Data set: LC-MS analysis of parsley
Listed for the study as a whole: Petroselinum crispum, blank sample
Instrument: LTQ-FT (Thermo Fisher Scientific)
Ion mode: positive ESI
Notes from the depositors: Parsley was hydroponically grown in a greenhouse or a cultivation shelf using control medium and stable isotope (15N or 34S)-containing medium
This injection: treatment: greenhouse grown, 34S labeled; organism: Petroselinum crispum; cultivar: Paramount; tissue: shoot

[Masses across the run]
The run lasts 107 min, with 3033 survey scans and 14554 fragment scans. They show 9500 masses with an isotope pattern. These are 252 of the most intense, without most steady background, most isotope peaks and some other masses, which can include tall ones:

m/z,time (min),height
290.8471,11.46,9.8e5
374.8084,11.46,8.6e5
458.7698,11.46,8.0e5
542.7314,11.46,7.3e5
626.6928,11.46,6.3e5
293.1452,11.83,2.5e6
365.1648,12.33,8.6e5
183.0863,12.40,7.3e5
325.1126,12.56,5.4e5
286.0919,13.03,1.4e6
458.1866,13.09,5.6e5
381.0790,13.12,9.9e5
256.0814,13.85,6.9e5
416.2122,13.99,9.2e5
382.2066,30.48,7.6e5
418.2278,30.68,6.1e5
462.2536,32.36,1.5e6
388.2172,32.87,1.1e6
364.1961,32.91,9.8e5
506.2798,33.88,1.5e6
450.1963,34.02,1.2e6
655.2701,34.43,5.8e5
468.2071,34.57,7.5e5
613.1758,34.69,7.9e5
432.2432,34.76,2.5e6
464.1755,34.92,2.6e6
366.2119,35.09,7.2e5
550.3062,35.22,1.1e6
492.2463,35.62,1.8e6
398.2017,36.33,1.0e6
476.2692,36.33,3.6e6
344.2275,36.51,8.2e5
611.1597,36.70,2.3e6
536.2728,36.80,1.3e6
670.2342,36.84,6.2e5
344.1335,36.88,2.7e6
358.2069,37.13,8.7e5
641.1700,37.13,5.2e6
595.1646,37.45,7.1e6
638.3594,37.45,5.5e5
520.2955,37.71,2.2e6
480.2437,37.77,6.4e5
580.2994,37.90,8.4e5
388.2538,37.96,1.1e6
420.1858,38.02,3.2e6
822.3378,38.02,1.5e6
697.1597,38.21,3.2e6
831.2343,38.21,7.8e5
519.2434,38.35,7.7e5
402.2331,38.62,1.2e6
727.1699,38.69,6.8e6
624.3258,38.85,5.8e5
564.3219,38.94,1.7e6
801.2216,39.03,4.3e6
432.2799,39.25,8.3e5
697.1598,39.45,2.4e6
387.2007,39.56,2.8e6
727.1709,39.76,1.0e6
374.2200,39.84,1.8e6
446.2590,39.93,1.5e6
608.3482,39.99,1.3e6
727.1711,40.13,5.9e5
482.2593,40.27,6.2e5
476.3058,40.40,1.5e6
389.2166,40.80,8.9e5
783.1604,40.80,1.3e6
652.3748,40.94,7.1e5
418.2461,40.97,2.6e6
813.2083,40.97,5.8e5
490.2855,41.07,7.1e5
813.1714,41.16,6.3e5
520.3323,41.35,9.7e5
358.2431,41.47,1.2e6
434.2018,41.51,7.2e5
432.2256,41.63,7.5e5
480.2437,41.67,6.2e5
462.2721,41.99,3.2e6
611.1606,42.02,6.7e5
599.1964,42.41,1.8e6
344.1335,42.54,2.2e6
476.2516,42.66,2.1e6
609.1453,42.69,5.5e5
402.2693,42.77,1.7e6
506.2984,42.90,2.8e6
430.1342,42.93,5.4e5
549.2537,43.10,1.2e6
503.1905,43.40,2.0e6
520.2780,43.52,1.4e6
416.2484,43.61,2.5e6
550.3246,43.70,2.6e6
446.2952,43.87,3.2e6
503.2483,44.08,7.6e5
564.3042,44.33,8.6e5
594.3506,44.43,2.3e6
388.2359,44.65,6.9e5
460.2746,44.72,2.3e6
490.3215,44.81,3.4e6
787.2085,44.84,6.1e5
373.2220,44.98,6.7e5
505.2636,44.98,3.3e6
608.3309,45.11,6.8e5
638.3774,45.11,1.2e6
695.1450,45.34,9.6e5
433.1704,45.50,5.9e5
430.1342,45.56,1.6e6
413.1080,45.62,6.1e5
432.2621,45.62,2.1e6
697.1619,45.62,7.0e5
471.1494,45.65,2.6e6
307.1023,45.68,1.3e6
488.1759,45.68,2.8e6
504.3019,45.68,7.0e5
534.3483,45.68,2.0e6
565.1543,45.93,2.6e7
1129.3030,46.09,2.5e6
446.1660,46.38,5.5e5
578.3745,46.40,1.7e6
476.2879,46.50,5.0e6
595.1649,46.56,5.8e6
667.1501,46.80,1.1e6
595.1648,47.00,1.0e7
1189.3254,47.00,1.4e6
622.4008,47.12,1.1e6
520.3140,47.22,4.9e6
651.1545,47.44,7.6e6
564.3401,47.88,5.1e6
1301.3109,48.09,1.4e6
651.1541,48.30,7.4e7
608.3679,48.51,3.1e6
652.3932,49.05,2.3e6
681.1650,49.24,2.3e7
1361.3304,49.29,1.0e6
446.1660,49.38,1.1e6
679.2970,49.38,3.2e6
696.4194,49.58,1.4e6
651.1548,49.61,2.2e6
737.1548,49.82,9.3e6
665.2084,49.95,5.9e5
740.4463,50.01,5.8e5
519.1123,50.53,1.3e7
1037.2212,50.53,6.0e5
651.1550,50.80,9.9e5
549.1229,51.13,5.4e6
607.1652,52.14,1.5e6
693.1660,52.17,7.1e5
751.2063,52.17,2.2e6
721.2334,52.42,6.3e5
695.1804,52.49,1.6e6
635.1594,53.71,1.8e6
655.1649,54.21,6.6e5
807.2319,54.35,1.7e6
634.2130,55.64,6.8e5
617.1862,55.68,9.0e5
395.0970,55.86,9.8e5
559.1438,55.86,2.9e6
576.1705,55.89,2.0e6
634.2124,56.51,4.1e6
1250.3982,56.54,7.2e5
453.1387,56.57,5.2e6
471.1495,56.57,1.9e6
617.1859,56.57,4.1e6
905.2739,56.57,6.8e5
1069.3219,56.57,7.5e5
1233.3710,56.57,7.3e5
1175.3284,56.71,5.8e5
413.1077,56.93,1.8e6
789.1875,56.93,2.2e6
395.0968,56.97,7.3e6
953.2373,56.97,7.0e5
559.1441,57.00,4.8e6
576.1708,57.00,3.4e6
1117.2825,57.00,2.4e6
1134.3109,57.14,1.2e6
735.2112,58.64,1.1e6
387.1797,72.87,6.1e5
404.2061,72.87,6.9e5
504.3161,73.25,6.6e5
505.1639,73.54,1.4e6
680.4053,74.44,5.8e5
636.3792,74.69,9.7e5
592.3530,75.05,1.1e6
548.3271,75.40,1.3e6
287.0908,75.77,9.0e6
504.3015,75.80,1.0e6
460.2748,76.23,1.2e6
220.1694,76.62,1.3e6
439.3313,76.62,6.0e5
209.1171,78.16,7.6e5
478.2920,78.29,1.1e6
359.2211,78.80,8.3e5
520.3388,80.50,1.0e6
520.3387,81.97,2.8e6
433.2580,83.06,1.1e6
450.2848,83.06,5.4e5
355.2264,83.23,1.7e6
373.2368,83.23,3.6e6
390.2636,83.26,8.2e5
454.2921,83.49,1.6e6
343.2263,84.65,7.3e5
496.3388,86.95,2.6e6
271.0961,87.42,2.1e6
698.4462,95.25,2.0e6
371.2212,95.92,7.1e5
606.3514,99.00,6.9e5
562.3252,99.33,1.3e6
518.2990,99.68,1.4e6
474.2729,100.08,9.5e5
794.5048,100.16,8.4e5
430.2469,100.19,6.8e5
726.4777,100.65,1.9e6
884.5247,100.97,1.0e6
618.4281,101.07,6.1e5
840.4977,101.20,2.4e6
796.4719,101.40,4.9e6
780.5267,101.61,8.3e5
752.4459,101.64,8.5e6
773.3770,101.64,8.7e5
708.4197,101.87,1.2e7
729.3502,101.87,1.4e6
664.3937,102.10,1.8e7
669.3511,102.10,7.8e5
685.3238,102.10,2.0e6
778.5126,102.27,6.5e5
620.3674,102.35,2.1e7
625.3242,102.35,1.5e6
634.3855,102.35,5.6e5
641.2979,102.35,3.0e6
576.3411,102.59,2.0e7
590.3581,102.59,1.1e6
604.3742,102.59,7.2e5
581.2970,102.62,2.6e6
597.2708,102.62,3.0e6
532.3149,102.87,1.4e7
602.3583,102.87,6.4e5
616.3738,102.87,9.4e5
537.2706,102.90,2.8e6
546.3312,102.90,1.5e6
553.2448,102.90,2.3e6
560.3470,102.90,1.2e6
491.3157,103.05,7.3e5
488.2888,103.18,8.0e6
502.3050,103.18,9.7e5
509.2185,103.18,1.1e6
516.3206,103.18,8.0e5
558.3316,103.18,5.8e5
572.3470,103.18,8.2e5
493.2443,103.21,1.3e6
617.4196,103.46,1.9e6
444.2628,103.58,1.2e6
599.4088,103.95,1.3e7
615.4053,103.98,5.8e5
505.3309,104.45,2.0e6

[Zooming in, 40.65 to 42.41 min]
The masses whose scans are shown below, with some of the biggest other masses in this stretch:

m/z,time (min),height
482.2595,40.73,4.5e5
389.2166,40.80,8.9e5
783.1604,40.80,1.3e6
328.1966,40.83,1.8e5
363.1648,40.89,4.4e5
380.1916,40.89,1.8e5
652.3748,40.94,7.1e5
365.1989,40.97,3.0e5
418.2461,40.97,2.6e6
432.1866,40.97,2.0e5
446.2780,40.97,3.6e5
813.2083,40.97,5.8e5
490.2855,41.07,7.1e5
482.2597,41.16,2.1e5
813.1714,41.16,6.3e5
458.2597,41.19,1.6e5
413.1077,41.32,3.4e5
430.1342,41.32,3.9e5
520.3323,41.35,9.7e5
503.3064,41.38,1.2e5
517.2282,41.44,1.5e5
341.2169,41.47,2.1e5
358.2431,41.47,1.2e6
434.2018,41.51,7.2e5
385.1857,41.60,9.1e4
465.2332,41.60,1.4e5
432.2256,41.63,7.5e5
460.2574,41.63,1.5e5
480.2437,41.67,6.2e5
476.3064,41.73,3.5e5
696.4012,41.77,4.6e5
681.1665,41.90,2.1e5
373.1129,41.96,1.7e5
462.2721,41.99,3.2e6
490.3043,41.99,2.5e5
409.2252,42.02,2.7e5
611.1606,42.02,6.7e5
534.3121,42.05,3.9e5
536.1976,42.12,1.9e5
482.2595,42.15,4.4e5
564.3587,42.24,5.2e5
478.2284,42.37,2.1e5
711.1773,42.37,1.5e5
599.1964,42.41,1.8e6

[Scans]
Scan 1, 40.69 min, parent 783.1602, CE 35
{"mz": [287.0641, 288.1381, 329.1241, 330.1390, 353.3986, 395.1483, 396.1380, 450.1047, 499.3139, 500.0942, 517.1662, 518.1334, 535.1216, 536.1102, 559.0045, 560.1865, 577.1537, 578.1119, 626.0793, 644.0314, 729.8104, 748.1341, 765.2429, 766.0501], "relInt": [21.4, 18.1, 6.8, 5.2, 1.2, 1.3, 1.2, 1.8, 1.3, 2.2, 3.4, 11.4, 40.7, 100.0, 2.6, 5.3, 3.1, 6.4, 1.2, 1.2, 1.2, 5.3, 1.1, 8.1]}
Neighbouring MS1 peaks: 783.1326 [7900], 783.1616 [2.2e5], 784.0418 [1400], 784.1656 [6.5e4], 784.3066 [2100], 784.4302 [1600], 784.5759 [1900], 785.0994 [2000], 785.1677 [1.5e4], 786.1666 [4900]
Likely formula C33H34O22 ([M+H]+, ion C33H35O22+). This scan alone may not settle the call. Estimated probability 0.71.
Assigned peaks: 536.1102 C31H20O9+•; 535.1216 C28H23O11+; 329.1241 C15H21O8+
Structure candidates, most likely first: O=C(O)CC(=O)OCC1OC(Oc2cc(O)c3c(=O)cc(-c4ccc(O)c(OC5OC(COC(=O)CC(=O)O)C(O)C(O)C5O)c4)oc3c2)C(O)C(O)C1O as [M+H]+ (in silico): 0.06; O=C(O)CC(=O)OCC1OC(Oc2cc3c(OC4OC(COC(=O)CC(=O)O)C(O)C(O)C4O)cc(O)cc3[o+]c2-c2ccc(O)c(O)c2)C(O)C(O)C1O as [M]+: 0.05; none of these: 0.89

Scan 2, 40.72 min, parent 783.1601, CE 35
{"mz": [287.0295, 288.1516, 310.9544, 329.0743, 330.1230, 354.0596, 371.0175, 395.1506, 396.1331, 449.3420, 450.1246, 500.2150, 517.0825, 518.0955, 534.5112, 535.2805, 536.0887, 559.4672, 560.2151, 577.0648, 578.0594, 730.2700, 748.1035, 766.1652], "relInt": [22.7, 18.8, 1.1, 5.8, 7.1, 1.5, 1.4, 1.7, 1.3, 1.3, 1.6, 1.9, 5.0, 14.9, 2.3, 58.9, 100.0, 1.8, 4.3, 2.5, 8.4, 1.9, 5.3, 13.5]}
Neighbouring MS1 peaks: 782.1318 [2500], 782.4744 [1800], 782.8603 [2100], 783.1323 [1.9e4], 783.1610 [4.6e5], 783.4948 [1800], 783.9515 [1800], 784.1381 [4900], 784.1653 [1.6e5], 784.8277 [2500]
Ion formula probably C33H35O22+. This scan alone may not settle the call.

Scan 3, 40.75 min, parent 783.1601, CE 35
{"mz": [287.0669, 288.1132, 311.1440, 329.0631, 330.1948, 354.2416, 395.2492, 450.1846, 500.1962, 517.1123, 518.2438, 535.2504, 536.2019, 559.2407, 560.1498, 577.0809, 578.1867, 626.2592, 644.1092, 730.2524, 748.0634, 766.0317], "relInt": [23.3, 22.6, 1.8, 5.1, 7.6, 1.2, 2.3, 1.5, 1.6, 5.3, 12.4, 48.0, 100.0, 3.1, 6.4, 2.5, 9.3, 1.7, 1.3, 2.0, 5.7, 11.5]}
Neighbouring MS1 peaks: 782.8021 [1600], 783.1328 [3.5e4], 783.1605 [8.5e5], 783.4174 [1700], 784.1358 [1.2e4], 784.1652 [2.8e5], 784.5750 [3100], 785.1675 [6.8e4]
Ion formula probably C33H35O22+. This scan alone may not settle the call.

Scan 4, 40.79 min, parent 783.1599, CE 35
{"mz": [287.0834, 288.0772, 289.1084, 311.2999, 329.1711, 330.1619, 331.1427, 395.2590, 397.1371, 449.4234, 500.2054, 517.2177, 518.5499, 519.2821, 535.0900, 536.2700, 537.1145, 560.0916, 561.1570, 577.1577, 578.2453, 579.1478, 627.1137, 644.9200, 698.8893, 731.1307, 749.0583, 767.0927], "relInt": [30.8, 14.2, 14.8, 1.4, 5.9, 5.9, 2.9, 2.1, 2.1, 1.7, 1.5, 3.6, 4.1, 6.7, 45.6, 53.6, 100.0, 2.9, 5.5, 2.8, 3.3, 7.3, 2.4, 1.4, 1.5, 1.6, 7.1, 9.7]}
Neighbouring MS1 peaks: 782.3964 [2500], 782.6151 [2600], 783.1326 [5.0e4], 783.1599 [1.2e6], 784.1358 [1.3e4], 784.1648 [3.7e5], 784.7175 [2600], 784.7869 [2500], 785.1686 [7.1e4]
Ion formula probably C33H35O22+. This scan alone may not settle the call.

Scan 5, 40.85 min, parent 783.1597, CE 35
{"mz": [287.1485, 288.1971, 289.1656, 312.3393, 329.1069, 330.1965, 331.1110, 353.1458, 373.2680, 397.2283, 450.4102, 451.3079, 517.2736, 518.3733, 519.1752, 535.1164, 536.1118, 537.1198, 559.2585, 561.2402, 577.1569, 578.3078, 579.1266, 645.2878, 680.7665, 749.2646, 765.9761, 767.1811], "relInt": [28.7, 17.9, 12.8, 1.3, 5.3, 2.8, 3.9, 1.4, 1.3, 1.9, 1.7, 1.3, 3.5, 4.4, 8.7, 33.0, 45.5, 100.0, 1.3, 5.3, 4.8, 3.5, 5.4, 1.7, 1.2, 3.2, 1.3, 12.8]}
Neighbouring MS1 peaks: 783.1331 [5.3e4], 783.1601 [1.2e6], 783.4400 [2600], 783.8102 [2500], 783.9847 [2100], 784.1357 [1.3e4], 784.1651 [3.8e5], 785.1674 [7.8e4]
Likely formula C33H34O22 ([M+H]+, ion C33H35O22+). This scan alone may not settle the call. Estimated probability 0.71.
Assigned peaks: 577.1569 C27H29O14+; 537.1198 C31H21O9+; 536.1118 C31H20O9+•; 535.1164 C17H27O19+; 329.1069 C11H21O11+; 289.1656 C14H25O6+; 287.1485 C14H23O6+
Structure candidates, most likely first: O=C(O)CC(=O)OCC1OC(Oc2cc(O)c3c(=O)cc(-c4ccc(O)c(OC5OC(COC(=O)CC(=O)O)C(O)C(O)C5O)c4)oc3c2)C(O)C(O)C1O as [M+H]+ (in silico): 0.06; O=C(O)CC(=O)OCC1OC(Oc2cc3c(OC4OC(COC(=O)CC(=O)O)C(O)C(O)C4O)cc(O)cc3[o+]c2-c2ccc(O)c(O)c2)C(O)C(O)C1O as [M]+: 0.05; none of these: 0.89

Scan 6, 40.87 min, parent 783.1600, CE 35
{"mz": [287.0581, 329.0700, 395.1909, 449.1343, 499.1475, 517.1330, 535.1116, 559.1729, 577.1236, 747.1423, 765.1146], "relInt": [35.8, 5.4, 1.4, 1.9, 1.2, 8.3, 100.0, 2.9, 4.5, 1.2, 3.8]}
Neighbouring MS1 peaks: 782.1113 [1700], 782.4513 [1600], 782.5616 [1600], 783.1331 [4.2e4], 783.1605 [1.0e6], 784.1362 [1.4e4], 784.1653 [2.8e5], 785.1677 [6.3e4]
Likely formula C33H34O22 ([M+H]+, ion C33H35O22+).

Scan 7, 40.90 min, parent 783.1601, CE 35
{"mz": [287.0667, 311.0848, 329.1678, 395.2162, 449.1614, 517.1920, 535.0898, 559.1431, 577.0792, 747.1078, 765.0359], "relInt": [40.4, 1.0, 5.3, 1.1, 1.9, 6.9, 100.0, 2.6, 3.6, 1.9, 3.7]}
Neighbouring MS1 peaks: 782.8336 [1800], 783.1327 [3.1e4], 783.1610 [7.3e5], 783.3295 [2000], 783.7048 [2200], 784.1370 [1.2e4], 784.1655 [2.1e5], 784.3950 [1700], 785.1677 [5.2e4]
Ion formula probably C33H35O22+. This scan alone may not settle the call.

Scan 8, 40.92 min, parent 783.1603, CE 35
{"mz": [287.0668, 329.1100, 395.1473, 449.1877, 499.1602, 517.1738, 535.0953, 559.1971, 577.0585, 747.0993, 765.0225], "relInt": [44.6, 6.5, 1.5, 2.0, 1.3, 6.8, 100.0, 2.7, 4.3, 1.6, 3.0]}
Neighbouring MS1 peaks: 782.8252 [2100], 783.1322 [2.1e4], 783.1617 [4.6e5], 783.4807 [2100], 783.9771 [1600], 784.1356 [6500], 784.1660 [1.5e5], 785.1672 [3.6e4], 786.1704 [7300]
Likely formula C33H34O22 ([M+H]+, ion C33H35O22+). This scan alone may not settle the call. Estimated probability 0.71.
Assigned peaks: 535.0953 C20H23O17+
Structure candidates, most likely first: O=C(O)CC(=O)OCC1OC(Oc2cc(O)c3c(=O)cc(-c4ccc(O)c(OC5OC(COC(=O)CC(=O)O)C(O)C(O)C5O)c4)oc3c2)C(O)C(O)C1O as [M+H]+ (in silico): 0.06; O=C(O)CC(=O)OCC1OC(Oc2cc3c(OC4OC(COC(=O)CC(=O)O)C(O)C(O)C4O)cc(O)cc3[o+]c2-c2ccc(O)c(O)c2)C(O)C(O)C1O as [M]+: 0.05; none of these: 0.89

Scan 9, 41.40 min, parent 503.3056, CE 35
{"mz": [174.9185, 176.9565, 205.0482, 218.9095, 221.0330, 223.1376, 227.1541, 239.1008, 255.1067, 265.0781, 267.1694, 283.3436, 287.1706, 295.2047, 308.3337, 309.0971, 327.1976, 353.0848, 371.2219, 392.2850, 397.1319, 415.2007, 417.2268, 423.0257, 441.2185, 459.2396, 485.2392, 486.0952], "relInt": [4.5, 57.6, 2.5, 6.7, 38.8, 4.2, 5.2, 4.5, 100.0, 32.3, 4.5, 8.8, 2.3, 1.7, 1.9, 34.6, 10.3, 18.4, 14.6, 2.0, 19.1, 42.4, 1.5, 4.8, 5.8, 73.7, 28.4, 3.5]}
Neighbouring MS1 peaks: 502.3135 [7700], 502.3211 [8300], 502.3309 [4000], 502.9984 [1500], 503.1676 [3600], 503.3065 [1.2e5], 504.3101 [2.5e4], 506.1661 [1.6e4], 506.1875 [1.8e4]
The ion is C22H47O12+. Another ion of the same compound would help confirm this. Some main peaks are unassigned, so the spectrum may be mixed.

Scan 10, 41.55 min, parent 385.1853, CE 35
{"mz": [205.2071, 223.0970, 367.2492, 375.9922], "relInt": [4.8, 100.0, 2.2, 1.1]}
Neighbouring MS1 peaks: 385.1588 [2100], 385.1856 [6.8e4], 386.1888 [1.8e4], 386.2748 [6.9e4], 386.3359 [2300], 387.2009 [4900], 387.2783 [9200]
Ion formula probably C19H29O8+. Estimated probability 0.67.
Assigned peaks: 223.0970 C12H15O4+ (loss of C7H14O4)
Structure candidates for C19H28O8 [M+H]+, most likely first: Artesunate, CC1CCC2C(C)C(OC(=O)CCC(=O)O)OC3OC4(C)CCC1C32OO4: 0.26; none of these: 0.74

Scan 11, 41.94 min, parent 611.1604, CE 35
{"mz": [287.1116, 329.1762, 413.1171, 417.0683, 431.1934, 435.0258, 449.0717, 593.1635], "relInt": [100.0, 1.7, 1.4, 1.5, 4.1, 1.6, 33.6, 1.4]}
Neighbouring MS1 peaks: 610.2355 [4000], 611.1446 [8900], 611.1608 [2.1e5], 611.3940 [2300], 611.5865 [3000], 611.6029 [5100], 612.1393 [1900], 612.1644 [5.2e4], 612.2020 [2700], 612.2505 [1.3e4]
Ion formula probably C27H31O16+. Estimated probability 0.82.
Assigned peaks: 449.0717 C20H17O12+ (loss of C7H14O4); 287.1116 C13H19O7+
Structure candidates for C27H30O16 [M+H]+, most likely first: RUTIN, CC1OC(OCC2OC(Oc3c(-c4ccc(O)c(O)c4)oc4cc(O)cc(O)c4c3=O)C(O)C(O)C2O)C(O)C(O)C1O: 0.29; none of these: 0.71

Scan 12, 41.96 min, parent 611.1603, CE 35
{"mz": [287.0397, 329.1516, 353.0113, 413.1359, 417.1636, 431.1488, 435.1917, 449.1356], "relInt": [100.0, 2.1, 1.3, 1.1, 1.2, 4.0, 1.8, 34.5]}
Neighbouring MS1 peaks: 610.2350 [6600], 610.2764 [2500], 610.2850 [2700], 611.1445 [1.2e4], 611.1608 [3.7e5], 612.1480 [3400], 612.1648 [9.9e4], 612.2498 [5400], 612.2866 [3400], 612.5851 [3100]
The ion is C27H31O16+. This scan alone may not settle the call. Estimated probability 0.97.
Assigned peaks: 287.0397 C11H11O9+

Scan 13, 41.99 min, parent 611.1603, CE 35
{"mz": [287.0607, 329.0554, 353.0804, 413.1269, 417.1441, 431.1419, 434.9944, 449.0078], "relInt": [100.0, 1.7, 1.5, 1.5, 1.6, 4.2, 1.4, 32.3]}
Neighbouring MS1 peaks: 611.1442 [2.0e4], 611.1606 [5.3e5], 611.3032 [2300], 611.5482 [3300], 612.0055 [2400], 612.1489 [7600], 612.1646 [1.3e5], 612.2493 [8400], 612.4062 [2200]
The ion is C27H31O16+. Estimated probability 1.00.
Assigned peaks: 287.0607 C8H15O11+
Structure candidates for C27H30O16 [M+H]+, most likely first: Cyanidin-3,5-di-O-glucoside, [O-]c1cc(-c2[o+]c3cc(O)cc(OC4OC(CO)C(O)C(O)C4O)c3cc2OC2OC(CO)C(O)C(O)C2O)ccc1O: 0.26; Cyanidin-3-O-sophoroside, [O-]c1cc(-c2[o+]c3cc(O)cc(O)c3cc2OC2OC(CO)C(O)C(O)C2OC2OC(CO)C(O)C(O)C2O)ccc1O: 0.06; Luteolin-7,3'-di-O-glucoside, O=c1cc(-c2ccc(O)c(OC3OC(CO)C(O)C(O)C3O)c2)oc2cc(OC3OC(CO)C(O)C(O)C3O)cc(O)c12: 0.04; none of these: 0.64

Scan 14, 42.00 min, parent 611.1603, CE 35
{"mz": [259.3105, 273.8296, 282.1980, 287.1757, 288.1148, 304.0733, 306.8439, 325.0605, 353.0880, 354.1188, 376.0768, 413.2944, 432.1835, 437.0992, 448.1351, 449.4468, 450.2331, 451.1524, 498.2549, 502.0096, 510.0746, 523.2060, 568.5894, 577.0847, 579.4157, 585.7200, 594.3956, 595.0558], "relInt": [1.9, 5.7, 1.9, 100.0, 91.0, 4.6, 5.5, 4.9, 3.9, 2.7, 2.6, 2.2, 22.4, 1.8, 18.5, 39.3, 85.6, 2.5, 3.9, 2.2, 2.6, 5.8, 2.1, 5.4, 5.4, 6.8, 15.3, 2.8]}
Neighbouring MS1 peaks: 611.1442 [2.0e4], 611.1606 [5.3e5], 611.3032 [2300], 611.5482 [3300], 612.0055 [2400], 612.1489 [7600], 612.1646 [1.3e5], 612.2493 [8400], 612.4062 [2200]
The ion is C27H31O16+. This scan alone may not settle the call. Some main peaks are unassigned, so the spectrum may be mixed.

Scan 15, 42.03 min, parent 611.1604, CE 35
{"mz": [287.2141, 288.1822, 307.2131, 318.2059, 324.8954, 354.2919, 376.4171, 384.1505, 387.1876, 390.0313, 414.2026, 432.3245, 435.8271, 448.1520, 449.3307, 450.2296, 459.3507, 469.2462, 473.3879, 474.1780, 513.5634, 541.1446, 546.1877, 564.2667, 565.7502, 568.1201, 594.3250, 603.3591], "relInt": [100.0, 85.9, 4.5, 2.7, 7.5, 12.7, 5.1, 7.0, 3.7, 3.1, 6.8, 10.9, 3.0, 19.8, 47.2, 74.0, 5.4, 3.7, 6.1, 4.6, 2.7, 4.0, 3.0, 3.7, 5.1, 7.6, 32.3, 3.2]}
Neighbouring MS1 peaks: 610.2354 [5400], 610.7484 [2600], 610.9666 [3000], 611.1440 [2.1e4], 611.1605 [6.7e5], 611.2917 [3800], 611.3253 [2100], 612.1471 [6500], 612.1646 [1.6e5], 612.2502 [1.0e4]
The ion is C27H31O16+. This scan alone may not settle the call. Some main peaks are unassigned, so the spectrum may be mixed.

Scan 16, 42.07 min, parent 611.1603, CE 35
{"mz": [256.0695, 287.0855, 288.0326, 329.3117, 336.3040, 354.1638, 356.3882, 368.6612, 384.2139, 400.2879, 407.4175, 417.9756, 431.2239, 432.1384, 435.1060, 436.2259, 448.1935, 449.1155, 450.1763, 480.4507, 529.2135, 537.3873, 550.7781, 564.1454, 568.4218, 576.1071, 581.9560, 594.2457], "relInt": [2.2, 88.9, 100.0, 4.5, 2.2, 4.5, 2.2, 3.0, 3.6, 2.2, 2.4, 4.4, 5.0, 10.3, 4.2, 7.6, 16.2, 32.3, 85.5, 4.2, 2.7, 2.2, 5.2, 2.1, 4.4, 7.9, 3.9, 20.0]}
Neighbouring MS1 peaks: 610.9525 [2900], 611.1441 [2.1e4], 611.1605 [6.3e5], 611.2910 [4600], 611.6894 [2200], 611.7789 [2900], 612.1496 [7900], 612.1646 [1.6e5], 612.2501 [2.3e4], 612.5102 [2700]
The ion is C27H31O16+. Estimated probability 0.98.
Assigned peaks: 435.1060 C24H19O8+
Structure candidates for C27H30O16 [M+H]+, most likely first: Cyanidin-3,5-di-O-glucoside, [O-]c1cc(-c2[o+]c3cc(O)cc(OC4OC(CO)C(O)C(O)C4O)c3cc2OC2OC(CO)C(O)C(O)C2O)ccc1O: 0.19; none of these: 0.81

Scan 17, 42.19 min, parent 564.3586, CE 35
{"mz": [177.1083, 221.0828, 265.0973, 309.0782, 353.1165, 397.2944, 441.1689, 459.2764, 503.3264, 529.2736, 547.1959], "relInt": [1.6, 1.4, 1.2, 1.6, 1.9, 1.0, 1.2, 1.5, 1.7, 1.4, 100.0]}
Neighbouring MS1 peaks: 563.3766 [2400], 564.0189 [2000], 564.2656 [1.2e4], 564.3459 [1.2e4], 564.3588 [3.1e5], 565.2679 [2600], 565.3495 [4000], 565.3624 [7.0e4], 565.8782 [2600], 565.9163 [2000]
The ion is C24H54NO13+. This scan alone may not settle the call. Some main peaks are unassigned, so the spectrum may be mixed.

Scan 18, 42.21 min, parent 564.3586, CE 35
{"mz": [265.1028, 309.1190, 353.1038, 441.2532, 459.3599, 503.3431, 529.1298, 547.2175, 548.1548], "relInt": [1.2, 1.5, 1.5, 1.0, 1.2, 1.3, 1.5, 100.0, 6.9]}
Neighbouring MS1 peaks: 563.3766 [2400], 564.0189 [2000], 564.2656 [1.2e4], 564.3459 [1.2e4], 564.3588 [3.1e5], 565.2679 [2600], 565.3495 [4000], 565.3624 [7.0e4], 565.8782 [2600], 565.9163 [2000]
The ion is C24H54NO13+. This scan alone may not settle the call. Some main peaks are unassigned, so the spectrum may be mixed.

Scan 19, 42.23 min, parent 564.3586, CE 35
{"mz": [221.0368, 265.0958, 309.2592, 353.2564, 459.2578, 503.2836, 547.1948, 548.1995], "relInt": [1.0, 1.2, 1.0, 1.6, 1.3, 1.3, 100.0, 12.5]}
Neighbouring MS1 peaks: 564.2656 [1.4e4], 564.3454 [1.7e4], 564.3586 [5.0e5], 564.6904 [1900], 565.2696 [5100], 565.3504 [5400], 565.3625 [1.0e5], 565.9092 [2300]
The ion is C24H54NO13+. This scan alone may not settle the call. Some main peaks are unassigned, so the spectrum may be mixed.

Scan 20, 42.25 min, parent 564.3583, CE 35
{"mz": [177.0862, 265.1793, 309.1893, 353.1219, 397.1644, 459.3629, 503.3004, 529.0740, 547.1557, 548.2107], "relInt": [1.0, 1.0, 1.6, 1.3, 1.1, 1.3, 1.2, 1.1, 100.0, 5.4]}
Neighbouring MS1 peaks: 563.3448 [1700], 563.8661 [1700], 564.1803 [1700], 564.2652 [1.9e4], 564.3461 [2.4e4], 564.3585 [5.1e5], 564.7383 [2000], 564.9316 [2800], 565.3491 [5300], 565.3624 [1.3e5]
The ion is C24H54NO13+. This scan alone may not settle the call. Some main peaks are unassigned, so the spectrum may be mixed.

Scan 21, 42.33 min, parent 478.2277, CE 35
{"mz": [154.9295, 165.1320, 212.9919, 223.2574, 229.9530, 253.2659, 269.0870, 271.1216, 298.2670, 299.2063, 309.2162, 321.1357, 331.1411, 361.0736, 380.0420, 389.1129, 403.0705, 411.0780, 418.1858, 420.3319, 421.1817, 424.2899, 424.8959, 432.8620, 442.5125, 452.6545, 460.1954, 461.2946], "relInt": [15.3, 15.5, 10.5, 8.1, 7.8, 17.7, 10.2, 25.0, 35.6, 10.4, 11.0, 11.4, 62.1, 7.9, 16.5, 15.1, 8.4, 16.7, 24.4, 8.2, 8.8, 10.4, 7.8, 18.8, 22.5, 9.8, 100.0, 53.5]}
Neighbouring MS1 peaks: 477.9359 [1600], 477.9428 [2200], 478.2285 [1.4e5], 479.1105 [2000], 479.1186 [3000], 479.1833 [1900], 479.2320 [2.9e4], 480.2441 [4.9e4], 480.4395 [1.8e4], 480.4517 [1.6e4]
Ion formula probably C21H36NO11+.

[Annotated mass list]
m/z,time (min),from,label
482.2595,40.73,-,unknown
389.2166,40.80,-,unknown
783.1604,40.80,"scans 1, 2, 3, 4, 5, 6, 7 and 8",probably C33H34O22 [M+H]+
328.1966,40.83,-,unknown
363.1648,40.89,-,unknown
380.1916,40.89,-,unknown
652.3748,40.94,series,"likely a PEG-type polymer or detergent, in a series 44.026 Da apart in neutral mass"
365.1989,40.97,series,"likely a PEG-type polymer or detergent, in a series 44.026 Da apart in neutral mass"
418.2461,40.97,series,"likely a PEG-type polymer or detergent, in a series 44.026 Da apart in neutral mass"
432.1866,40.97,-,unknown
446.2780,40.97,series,"likely a PEG-type polymer or detergent, in a series 44.026 Da apart in neutral mass"
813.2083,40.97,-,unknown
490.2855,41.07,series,"likely a PEG-type polymer or detergent, in a series 44.026 Da apart in neutral mass"
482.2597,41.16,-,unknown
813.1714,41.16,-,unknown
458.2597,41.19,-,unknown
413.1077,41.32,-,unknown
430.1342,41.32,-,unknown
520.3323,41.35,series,"likely a PEG-type polymer or detergent, in a series 44.026 Da apart in neutral mass"
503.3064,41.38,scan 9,probably C22H47O12+ (the spectrum may be mixed)
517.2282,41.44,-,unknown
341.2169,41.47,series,"likely a PEG-type polymer or detergent, in a series 44.026 Da apart in neutral mass"
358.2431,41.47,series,"likely a PEG-type polymer or detergent, in a series 44.026 Da apart in neutral mass"
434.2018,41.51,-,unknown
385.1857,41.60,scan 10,tentatively C19H29O8+
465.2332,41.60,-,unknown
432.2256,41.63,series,"likely a PEG-type polymer or detergent, in a series 44.026 Da apart in neutral mass"
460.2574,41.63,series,"likely a PEG-type polymer or detergent, in a series 44.026 Da apart in neutral mass"
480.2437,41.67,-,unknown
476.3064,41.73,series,"likely a PEG-type polymer or detergent, in a series 44.026 Da apart in neutral mass"
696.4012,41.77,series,"likely a PEG-type polymer or detergent, in a series 44.026 Da apart in neutral mass"
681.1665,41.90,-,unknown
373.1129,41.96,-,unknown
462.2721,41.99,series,"likely a PEG-type polymer or detergent, in a series 44.026 Da apart in neutral mass"
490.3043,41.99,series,"likely a PEG-type polymer or detergent, in a series 44.026 Da apart in neutral mass"
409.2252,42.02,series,"likely a PEG-type polymer or detergent, in a series 44.026 Da apart in neutral mass"
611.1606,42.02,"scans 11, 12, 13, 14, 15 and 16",tentatively C27H31O16+
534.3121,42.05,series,"likely a PEG-type polymer or detergent, in a series 44.026 Da apart in neutral mass"
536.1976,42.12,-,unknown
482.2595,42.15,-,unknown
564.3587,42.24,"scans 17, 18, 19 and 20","probably C24H54NO13+ (the spectrum may be mixed), in a PEG-type series, so probably a contaminant"
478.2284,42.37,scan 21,tentatively C21H36NO11+
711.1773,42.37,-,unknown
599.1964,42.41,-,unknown